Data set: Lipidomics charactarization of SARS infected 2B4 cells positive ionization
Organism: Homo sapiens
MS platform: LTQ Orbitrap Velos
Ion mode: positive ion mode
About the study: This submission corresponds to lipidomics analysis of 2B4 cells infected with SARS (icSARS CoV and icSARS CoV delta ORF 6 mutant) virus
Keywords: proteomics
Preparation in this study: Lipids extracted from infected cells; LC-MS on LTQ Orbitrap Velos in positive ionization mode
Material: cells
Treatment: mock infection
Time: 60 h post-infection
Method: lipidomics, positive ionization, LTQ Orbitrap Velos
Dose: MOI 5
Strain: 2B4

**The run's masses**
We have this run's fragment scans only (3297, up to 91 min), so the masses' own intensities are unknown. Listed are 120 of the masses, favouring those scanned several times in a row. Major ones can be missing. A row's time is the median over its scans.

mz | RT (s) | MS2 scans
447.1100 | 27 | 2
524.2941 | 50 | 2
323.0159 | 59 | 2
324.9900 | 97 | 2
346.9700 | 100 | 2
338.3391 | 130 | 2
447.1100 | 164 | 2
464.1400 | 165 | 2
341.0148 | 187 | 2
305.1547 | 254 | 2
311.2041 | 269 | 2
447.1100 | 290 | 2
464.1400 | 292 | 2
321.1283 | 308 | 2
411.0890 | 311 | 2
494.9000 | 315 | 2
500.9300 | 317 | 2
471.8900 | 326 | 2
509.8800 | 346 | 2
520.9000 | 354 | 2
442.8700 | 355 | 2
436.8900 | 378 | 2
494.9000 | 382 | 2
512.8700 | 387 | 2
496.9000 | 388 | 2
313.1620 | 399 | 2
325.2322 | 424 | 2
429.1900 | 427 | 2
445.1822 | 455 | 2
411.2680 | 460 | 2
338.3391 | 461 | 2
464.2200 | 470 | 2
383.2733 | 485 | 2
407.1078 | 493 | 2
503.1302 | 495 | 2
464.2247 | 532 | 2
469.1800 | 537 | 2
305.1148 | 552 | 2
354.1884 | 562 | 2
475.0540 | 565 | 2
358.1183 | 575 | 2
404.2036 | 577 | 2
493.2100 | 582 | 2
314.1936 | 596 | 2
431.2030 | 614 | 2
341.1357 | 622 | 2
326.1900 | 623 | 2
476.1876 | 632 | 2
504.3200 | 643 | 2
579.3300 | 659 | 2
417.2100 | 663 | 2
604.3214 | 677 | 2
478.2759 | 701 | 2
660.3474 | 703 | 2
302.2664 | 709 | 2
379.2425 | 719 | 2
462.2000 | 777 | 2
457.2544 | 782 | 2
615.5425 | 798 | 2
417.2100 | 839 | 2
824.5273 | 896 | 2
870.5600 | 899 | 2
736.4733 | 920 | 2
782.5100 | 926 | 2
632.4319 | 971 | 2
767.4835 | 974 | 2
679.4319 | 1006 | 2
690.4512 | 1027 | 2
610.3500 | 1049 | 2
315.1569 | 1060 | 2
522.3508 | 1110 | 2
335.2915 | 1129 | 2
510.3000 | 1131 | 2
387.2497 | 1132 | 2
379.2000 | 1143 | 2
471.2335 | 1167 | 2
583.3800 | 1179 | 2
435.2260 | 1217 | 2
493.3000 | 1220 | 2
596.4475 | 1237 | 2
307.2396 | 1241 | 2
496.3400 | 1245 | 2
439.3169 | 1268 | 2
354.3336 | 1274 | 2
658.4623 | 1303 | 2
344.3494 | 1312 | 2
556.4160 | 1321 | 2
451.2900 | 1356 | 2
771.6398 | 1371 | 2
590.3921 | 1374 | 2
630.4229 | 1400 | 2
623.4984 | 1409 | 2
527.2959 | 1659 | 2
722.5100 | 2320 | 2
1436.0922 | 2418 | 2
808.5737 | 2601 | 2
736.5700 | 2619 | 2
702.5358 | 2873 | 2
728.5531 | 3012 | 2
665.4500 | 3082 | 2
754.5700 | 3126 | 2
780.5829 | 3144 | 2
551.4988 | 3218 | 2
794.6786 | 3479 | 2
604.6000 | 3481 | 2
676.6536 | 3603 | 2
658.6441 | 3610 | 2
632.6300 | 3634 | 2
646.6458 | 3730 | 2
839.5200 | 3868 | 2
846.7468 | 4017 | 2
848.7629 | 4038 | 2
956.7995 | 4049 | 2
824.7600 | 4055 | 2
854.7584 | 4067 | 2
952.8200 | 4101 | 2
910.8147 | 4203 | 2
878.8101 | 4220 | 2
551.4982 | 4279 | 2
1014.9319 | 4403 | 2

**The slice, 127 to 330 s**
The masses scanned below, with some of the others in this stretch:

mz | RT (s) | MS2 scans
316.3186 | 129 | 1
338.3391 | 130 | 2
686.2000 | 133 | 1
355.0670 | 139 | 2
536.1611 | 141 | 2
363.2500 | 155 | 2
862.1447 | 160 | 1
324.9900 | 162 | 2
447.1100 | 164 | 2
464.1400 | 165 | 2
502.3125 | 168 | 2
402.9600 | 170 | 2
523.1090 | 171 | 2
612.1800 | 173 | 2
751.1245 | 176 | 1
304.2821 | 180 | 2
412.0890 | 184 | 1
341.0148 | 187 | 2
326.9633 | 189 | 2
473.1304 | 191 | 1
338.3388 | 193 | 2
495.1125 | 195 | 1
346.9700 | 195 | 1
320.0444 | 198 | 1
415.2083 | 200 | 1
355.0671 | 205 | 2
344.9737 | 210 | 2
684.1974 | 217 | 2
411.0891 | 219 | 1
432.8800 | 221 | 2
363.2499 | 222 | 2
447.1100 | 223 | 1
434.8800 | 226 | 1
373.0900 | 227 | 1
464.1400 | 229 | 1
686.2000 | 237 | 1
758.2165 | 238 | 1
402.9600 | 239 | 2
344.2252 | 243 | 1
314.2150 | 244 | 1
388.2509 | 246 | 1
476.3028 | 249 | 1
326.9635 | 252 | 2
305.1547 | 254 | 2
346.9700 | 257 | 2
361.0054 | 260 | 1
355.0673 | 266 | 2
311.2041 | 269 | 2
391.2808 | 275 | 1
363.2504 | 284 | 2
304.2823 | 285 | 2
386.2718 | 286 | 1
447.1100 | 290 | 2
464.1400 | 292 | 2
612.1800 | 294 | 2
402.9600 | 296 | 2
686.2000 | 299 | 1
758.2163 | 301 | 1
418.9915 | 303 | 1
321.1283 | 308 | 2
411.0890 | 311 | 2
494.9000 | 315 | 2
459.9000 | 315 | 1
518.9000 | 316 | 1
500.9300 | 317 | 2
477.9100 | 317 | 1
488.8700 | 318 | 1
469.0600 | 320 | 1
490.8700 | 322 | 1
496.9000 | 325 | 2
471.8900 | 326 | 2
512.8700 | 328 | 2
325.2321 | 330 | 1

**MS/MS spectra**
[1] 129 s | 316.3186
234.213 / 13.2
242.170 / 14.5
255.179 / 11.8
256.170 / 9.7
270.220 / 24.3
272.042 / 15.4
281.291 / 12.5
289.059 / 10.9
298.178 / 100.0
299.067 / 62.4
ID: Tentative composition C19H42NO2+. Some main peaks are unassigned, so the spectrum may be mixed.

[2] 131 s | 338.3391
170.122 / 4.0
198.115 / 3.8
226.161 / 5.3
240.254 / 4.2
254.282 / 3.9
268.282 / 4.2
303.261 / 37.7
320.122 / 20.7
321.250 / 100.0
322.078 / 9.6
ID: Ion formula C22H44NO+; adduct and structure open. A better scan would help confirm this. Some main peaks are unassigned, so the spectrum may be mixed.

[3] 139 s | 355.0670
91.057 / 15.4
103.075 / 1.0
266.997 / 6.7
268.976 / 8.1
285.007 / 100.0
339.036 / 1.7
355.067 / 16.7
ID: Reads as siloxane background ion. Estimated probability 0.95.

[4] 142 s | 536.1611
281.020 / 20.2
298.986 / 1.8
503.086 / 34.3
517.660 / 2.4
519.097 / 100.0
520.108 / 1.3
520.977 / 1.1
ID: Reads as siloxane background ion. A better scan would help confirm this. Estimated probability 0.93.

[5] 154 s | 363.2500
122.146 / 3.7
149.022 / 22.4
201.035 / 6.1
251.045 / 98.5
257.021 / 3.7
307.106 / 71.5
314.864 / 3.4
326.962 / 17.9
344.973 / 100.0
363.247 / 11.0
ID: Tentative composition C22H35O4+. Some main peaks are unassigned, so the spectrum may be mixed.

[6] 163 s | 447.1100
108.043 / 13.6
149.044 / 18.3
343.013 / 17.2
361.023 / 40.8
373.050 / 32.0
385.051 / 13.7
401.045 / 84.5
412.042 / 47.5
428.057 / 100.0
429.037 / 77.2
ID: Small ions: 108.043 C6H6NO+.

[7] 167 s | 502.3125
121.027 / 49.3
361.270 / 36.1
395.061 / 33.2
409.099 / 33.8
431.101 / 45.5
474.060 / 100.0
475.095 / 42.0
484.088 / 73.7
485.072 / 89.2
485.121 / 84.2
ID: Tentative composition C29H44NO6+. A better scan would help confirm this.

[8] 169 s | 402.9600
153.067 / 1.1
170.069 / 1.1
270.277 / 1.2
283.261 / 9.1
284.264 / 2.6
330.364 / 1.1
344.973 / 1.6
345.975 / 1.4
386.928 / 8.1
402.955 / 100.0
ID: Reads as inorganic or metal-containing ion. A better scan would help confirm this. Estimated probability 0.78.

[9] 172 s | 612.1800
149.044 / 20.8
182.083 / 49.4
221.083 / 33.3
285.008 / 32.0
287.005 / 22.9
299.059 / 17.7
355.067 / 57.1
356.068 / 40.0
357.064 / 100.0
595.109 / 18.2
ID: Reads as siloxane background ion. A better scan would help confirm this. Estimated probability 0.93.

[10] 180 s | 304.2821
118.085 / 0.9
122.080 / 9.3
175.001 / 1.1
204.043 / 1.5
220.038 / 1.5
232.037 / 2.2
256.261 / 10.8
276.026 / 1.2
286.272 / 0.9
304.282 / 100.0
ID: [M+H]+ of C17H37NO3; a weak lead is N,N-bis(2-hydroxyethyl)tridecan-1-amine oxide, CCCCCCCCCCCCC[N+]([O-])(CCO)CCO or something close to it. Estimated probability 0.66.
Peak assignments: m/z 304.282 C17H38NO3+ (precursor); m/z 286.272 C17H36NO2+ (loss of H2O); m/z 256.261 C16H34NO+ (loss of CH4O2); m/z 122.080 C4H12NO3+; m/z 118.085 C5H12NO2+

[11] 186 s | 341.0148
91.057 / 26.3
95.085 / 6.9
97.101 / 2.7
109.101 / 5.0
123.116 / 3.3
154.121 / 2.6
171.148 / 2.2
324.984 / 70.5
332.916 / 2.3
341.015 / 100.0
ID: Ranked ion formulas (unconfirmed): C14H14ClN2O2S2+, score 0.42. Small ions: 109.101 C8H13+, 95.085 C7H11+.

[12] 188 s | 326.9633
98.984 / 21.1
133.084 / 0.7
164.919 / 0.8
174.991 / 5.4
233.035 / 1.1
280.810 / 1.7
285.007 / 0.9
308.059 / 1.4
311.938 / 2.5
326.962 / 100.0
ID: No confident match or formula.

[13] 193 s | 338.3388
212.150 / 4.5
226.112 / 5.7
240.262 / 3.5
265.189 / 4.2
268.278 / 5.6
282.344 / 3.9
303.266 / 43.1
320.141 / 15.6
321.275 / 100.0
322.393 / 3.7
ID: Ion formula C22H44NO+; adduct and structure open. A better scan would help confirm this. Some main peaks are unassigned, so the spectrum may be mixed.

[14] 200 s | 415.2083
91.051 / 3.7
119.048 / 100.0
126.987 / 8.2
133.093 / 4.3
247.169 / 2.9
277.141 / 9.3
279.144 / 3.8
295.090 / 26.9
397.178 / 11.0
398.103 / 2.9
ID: Tentative composition C24H31O6+. Estimated probability 0.74.
Peak assignments: m/z 277.141 C16H21O4+; m/z 119.048 C8H7O+
Possible structures for C24H30O6 [M+H]+ (probability): Cc1cccc(C(=O)OOC(C)(C)CCC(C)(C)OOC(=O)c2cccc(C)c2)c1, p=0.13; not listed, p=0.87

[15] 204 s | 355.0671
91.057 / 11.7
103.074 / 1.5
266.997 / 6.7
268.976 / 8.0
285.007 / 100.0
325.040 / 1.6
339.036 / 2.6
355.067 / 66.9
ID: Reads as siloxane background ion. Estimated probability 0.95.

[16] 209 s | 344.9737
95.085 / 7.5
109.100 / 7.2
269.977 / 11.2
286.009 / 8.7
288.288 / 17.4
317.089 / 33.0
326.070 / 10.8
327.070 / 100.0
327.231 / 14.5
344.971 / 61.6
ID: Small ions: 109.100 C8H13+, 95.085 C7H11+.

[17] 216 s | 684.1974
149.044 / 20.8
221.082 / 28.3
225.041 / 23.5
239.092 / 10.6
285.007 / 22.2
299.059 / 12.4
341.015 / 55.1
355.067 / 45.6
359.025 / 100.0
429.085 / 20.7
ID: Reads as siloxane background ion. Estimated probability 0.95.

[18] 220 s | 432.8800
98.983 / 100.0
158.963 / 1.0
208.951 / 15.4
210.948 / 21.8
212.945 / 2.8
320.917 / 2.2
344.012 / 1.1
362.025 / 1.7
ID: Reads as inorganic or metal-containing ion. Estimated probability 0.80.

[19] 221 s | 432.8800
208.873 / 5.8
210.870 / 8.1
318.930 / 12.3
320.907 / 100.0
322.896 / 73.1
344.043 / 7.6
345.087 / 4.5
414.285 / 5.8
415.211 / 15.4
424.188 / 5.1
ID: Reads as inorganic or metal-containing ion. Estimated probability 0.80.

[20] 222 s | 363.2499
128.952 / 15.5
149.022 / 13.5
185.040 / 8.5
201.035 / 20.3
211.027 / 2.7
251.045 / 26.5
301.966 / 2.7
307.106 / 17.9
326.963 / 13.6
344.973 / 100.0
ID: Tentative composition C22H35O4+. Some main peaks are unassigned, so the spectrum may be mixed.

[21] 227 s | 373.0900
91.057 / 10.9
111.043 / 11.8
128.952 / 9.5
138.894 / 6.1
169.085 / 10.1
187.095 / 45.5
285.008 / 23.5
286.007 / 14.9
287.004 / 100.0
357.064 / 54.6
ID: Small ions: 169.085 C9H13O3+, 111.043 C6H7O2+.

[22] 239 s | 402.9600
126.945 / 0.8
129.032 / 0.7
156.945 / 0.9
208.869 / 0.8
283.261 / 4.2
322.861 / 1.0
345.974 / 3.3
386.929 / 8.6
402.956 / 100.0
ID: Reads as inorganic or metal-containing ion. Estimated probability 0.80.

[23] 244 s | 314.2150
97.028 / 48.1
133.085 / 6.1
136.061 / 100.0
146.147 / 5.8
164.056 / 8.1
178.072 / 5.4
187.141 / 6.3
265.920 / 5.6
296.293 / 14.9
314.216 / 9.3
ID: Ion formula C13H32NO7+; adduct and structure open. A better scan would help confirm this.

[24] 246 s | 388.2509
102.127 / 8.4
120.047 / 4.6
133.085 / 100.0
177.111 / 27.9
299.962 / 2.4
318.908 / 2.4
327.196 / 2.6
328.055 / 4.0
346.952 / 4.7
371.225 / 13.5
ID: [M+NH4]+ of C16H34O9, probably Octaethylene glycol, OCCOCCOCCOCCOCCOCCOCCOCCO. Estimated probability 0.89.
Peak assignments: m/z 371.225 C16H35O9+ (loss of NH3); m/z 177.111 C8H17O4+ (piece *CCOCCOCCOCCO); m/z 133.085 C6H13O3+ (piece *CCOCCOCCO)
Possible structures for C16H34O9 [M+NH4]+ (probability): Octaethylene glycol, OCCOCCOCCOCCOCCOCCOCCOCCO, p=0.89; not listed, p=0.11

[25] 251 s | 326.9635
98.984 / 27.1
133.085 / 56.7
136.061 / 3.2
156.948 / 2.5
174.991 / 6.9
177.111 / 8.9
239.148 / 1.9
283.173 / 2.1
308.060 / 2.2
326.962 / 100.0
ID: Unassigned.

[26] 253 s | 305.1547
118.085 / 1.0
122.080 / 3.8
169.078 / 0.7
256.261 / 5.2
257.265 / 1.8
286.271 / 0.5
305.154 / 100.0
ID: Tentative composition C12H26NaO7+. Another ion of the same compound would help confirm this.

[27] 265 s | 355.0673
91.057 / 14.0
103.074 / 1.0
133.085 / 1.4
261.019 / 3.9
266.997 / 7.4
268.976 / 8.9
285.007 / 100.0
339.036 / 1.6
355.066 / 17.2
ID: Reads as siloxane background ion. Estimated probability 0.95.

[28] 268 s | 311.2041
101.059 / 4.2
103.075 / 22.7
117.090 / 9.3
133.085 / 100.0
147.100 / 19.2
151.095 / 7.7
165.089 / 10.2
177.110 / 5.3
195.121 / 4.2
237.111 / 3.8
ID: C14H31O7+; most likely C14H30O7 as [M+H]+. No structure assigned. Estimated probability 0.87.
Peak assignments: m/z 195.121 C8H19O5+; m/z 177.110 C8H17O4+; m/z 165.089 C10H13O2+; m/z 151.095 C6H15O4+; m/z 147.100 C7H15O3+; m/z 133.085 C6H13O3+; m/z 117.090 C6H13O2+; m/z 103.075 C5H11O2+; m/z 101.059 C5H9O2+
Possible structures for C14H30O7 [M+H]+ (probability): COCCOCCOCCOCCOCCOCCOC, p=0.24; OCCCOCCOCCOCCOCCOCCCO, p=0.06; CC(O)COC(C)COCCOCCOCCOCCO (in silico), p=0.03; CC(O)COCCOCCOCCOCCOCC(C)O (in silico), p=0.03; not listed, p=0.64

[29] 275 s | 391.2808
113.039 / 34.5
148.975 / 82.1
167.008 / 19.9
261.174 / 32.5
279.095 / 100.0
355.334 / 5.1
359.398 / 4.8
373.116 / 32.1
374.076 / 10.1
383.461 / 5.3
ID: Tentative composition C24H39O4+. Some main peaks are unassigned, so the spectrum may be mixed.

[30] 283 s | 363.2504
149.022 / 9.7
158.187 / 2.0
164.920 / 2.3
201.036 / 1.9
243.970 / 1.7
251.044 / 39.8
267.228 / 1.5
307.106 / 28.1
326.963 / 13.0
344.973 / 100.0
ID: Tentative composition C22H35O4+. Some main peaks are unassigned, so the spectrum may be mixed.

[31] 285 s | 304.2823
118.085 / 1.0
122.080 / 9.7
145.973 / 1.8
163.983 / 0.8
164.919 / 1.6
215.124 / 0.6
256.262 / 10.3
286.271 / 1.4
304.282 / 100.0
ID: [M+H]+ of C17H37NO3; a weak lead is N,N-bis(2-hydroxyethyl)tridecan-1-amine oxide, CCCCCCCCCCCCC[N+]([O-])(CCO)CCO or something close to it. Estimated probability 0.52.
Peak assignments: m/z 304.282 C17H38NO3+ (precursor); m/z 286.271 C17H36NO2+ (loss of H2O); m/z 256.262 C16H34NO+ (loss of CH4O2); m/z 122.080 C4H12NO3+; m/z 118.085 C5H12NO2+
Possible structures for C17H37NO3 [M+H]+ (probability): N,N-bis(2-hydroxyethyl)tridecan-1-amine oxide, CCCCCCCCCCCCC[N+]([O-])(CCO)CCO, p=0.38; not listed, p=0.62

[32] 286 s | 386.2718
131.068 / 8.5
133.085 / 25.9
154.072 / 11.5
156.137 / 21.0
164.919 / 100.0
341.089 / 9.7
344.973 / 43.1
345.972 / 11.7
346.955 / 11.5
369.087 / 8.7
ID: Small ions: 156.137 C9H18NO+, 133.085 C6H13O3+.

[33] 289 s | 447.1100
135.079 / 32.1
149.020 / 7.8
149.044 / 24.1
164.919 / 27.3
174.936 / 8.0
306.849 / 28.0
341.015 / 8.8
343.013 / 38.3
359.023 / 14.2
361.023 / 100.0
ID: Small ions: 149.044 C5H9O5+, 135.079 C9H11O+.

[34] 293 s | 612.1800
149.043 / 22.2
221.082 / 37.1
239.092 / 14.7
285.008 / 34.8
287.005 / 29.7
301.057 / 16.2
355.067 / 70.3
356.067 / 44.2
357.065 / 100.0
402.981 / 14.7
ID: Reads as siloxane background ion. Estimated probability 0.95.

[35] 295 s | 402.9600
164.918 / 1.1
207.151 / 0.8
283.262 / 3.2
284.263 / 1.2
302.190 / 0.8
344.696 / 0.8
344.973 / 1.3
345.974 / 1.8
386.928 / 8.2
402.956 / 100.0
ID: Reads as inorganic or metal-containing ion. Estimated probability 0.80.

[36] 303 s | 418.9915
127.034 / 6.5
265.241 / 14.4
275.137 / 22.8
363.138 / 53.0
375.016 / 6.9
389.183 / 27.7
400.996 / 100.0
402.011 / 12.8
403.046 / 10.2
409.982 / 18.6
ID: Reads as inorganic or metal-containing ion. A better scan would help confirm this. Estimated probability 0.73.

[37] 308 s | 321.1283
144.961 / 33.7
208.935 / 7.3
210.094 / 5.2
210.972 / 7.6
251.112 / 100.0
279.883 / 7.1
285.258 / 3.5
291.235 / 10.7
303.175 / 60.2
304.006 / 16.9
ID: Tentative composition C15H22NaO6+. A better scan would help confirm this. Some main peaks are unassigned, so the spectrum may be mixed.

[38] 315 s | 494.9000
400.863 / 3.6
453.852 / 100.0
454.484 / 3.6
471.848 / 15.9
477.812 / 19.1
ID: Reads as inorganic or metal-containing ion. A better scan would help confirm this. Estimated probability 0.78.

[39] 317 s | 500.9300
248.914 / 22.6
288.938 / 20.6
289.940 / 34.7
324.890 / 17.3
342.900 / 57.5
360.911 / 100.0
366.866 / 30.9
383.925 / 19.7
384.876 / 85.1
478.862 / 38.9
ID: Reads as inorganic or metal-containing ion. Estimated probability 0.80.

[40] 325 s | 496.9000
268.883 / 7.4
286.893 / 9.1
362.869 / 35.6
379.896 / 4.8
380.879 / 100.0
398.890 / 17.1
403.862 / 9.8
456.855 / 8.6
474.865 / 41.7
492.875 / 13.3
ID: Reads as inorganic or metal-containing ion. Estimated probability 0.80.

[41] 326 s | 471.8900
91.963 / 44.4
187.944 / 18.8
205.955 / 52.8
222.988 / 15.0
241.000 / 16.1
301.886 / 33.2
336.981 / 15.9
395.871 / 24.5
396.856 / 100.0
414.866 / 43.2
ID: Reads as inorganic or metal-containing ion. Estimated probability 0.80.

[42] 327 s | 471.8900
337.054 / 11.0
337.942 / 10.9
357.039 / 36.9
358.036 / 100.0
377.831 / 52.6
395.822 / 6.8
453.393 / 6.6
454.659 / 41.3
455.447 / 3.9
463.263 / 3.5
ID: Reads as inorganic or metal-containing ion. A better scan would help confirm this. Estimated probability 0.78.

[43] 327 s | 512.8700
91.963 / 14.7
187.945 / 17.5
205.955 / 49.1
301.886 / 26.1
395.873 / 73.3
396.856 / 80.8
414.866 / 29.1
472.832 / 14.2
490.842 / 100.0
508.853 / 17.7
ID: Reads as inorganic or metal-containing ion. Estimated probability 0.80.

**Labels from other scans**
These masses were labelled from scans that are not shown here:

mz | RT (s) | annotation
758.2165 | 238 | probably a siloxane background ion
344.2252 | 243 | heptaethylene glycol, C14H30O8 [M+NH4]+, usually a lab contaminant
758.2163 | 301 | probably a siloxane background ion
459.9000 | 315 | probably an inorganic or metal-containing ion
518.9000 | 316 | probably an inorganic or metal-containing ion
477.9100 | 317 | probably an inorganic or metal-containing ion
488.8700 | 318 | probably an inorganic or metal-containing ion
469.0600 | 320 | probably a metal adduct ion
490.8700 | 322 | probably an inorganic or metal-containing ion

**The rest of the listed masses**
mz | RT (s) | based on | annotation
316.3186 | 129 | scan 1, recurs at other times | tentatively C19H42NO2+ (the spectrum may be mixed) (perhaps background, or a peak's tail)
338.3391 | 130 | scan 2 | probably C22H44NO+ (the spectrum may be mixed)
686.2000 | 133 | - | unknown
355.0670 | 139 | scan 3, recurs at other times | probably a siloxane background ion (perhaps background, or a peak's tail)
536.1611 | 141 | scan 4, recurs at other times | probably a siloxane background ion (perhaps background, or a peak's tail)
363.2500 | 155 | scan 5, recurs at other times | tentatively C22H35O4+ (the spectrum may be mixed) (perhaps background, or a peak's tail)
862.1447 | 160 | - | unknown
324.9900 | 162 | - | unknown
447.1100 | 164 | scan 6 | unknown
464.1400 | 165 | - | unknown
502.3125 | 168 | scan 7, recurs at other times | tentatively C29H44NO6+ (perhaps background, or a peak's tail)
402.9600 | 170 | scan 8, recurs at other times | probably an inorganic or metal-containing ion (perhaps background, or a peak's tail)
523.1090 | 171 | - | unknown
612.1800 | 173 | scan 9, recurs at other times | probably a siloxane background ion (perhaps background, or a peak's tail)
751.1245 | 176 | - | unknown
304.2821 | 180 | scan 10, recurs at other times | tentatively N,N-bis(2-hydroxyethyl)tridecan-1-amine oxide or an isomer, C17H37NO3 [M+H]+, usually a lab contaminant (perhaps background, or a peak's tail)
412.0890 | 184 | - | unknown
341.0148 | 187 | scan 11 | unknown
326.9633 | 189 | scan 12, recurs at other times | unknown (perhaps background, or a peak's tail)
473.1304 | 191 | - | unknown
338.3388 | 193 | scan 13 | probably C22H44NO+ (the spectrum may be mixed)
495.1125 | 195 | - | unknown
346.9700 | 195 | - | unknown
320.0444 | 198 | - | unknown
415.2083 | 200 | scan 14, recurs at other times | tentatively C24H31O6+ (perhaps background, or a peak's tail)
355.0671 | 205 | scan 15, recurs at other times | probably a siloxane background ion (perhaps background, or a peak's tail)
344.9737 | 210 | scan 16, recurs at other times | unknown (perhaps background, or a peak's tail)
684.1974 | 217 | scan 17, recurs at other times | probably a siloxane background ion (perhaps background, or a peak's tail)
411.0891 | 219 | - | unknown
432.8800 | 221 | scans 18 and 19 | probably an inorganic or metal-containing ion
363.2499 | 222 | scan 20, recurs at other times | tentatively C22H35O4+ (the spectrum may be mixed) (perhaps background, or a peak's tail)
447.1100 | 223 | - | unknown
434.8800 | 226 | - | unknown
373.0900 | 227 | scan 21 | unknown
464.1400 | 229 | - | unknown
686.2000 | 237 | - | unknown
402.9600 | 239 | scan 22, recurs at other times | probably an inorganic or metal-containing ion (perhaps background, or a peak's tail)
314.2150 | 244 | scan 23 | probably C13H32NO7+
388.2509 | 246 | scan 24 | likely Octaethylene glycol, C16H34O9 [M+NH4]+, usually a lab contaminant
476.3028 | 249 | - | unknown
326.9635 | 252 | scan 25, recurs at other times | unknown (perhaps background, or a peak's tail)
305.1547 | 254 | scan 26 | tentatively C12H26NaO7+
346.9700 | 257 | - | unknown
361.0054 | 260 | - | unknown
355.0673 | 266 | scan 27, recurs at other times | probably a siloxane background ion (perhaps background, or a peak's tail)
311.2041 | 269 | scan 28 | probably C14H30O7 [M+H]+
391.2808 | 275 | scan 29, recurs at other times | tentatively C24H39O4+ (the spectrum may be mixed) (perhaps background, or a peak's tail)
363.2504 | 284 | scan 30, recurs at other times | tentatively C22H35O4+ (the spectrum may be mixed) (perhaps background, or a peak's tail)
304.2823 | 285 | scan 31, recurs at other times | tentatively N,N-bis(2-hydroxyethyl)tridecan-1-amine oxide or an isomer, C17H37NO3 [M+H]+, usually a lab contaminant (perhaps background, or a peak's tail)
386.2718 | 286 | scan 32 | unknown
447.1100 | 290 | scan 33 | unknown
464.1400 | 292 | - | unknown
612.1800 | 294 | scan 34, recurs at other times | probably a siloxane background ion (perhaps background, or a peak's tail)
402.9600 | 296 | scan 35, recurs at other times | probably an inorganic or metal-containing ion (perhaps background, or a peak's tail)
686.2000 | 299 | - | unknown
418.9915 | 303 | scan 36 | probably an inorganic or metal-containing ion
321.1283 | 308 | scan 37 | tentatively C15H22NaO6+ (the spectrum may be mixed)
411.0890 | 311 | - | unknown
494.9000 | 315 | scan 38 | probably an inorganic or metal-containing ion
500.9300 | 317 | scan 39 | probably an inorganic or metal-containing ion
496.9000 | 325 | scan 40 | probably an inorganic or metal-containing ion
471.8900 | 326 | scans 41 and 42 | probably an inorganic or metal-containing ion
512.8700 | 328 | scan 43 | probably an inorganic or metal-containing ion
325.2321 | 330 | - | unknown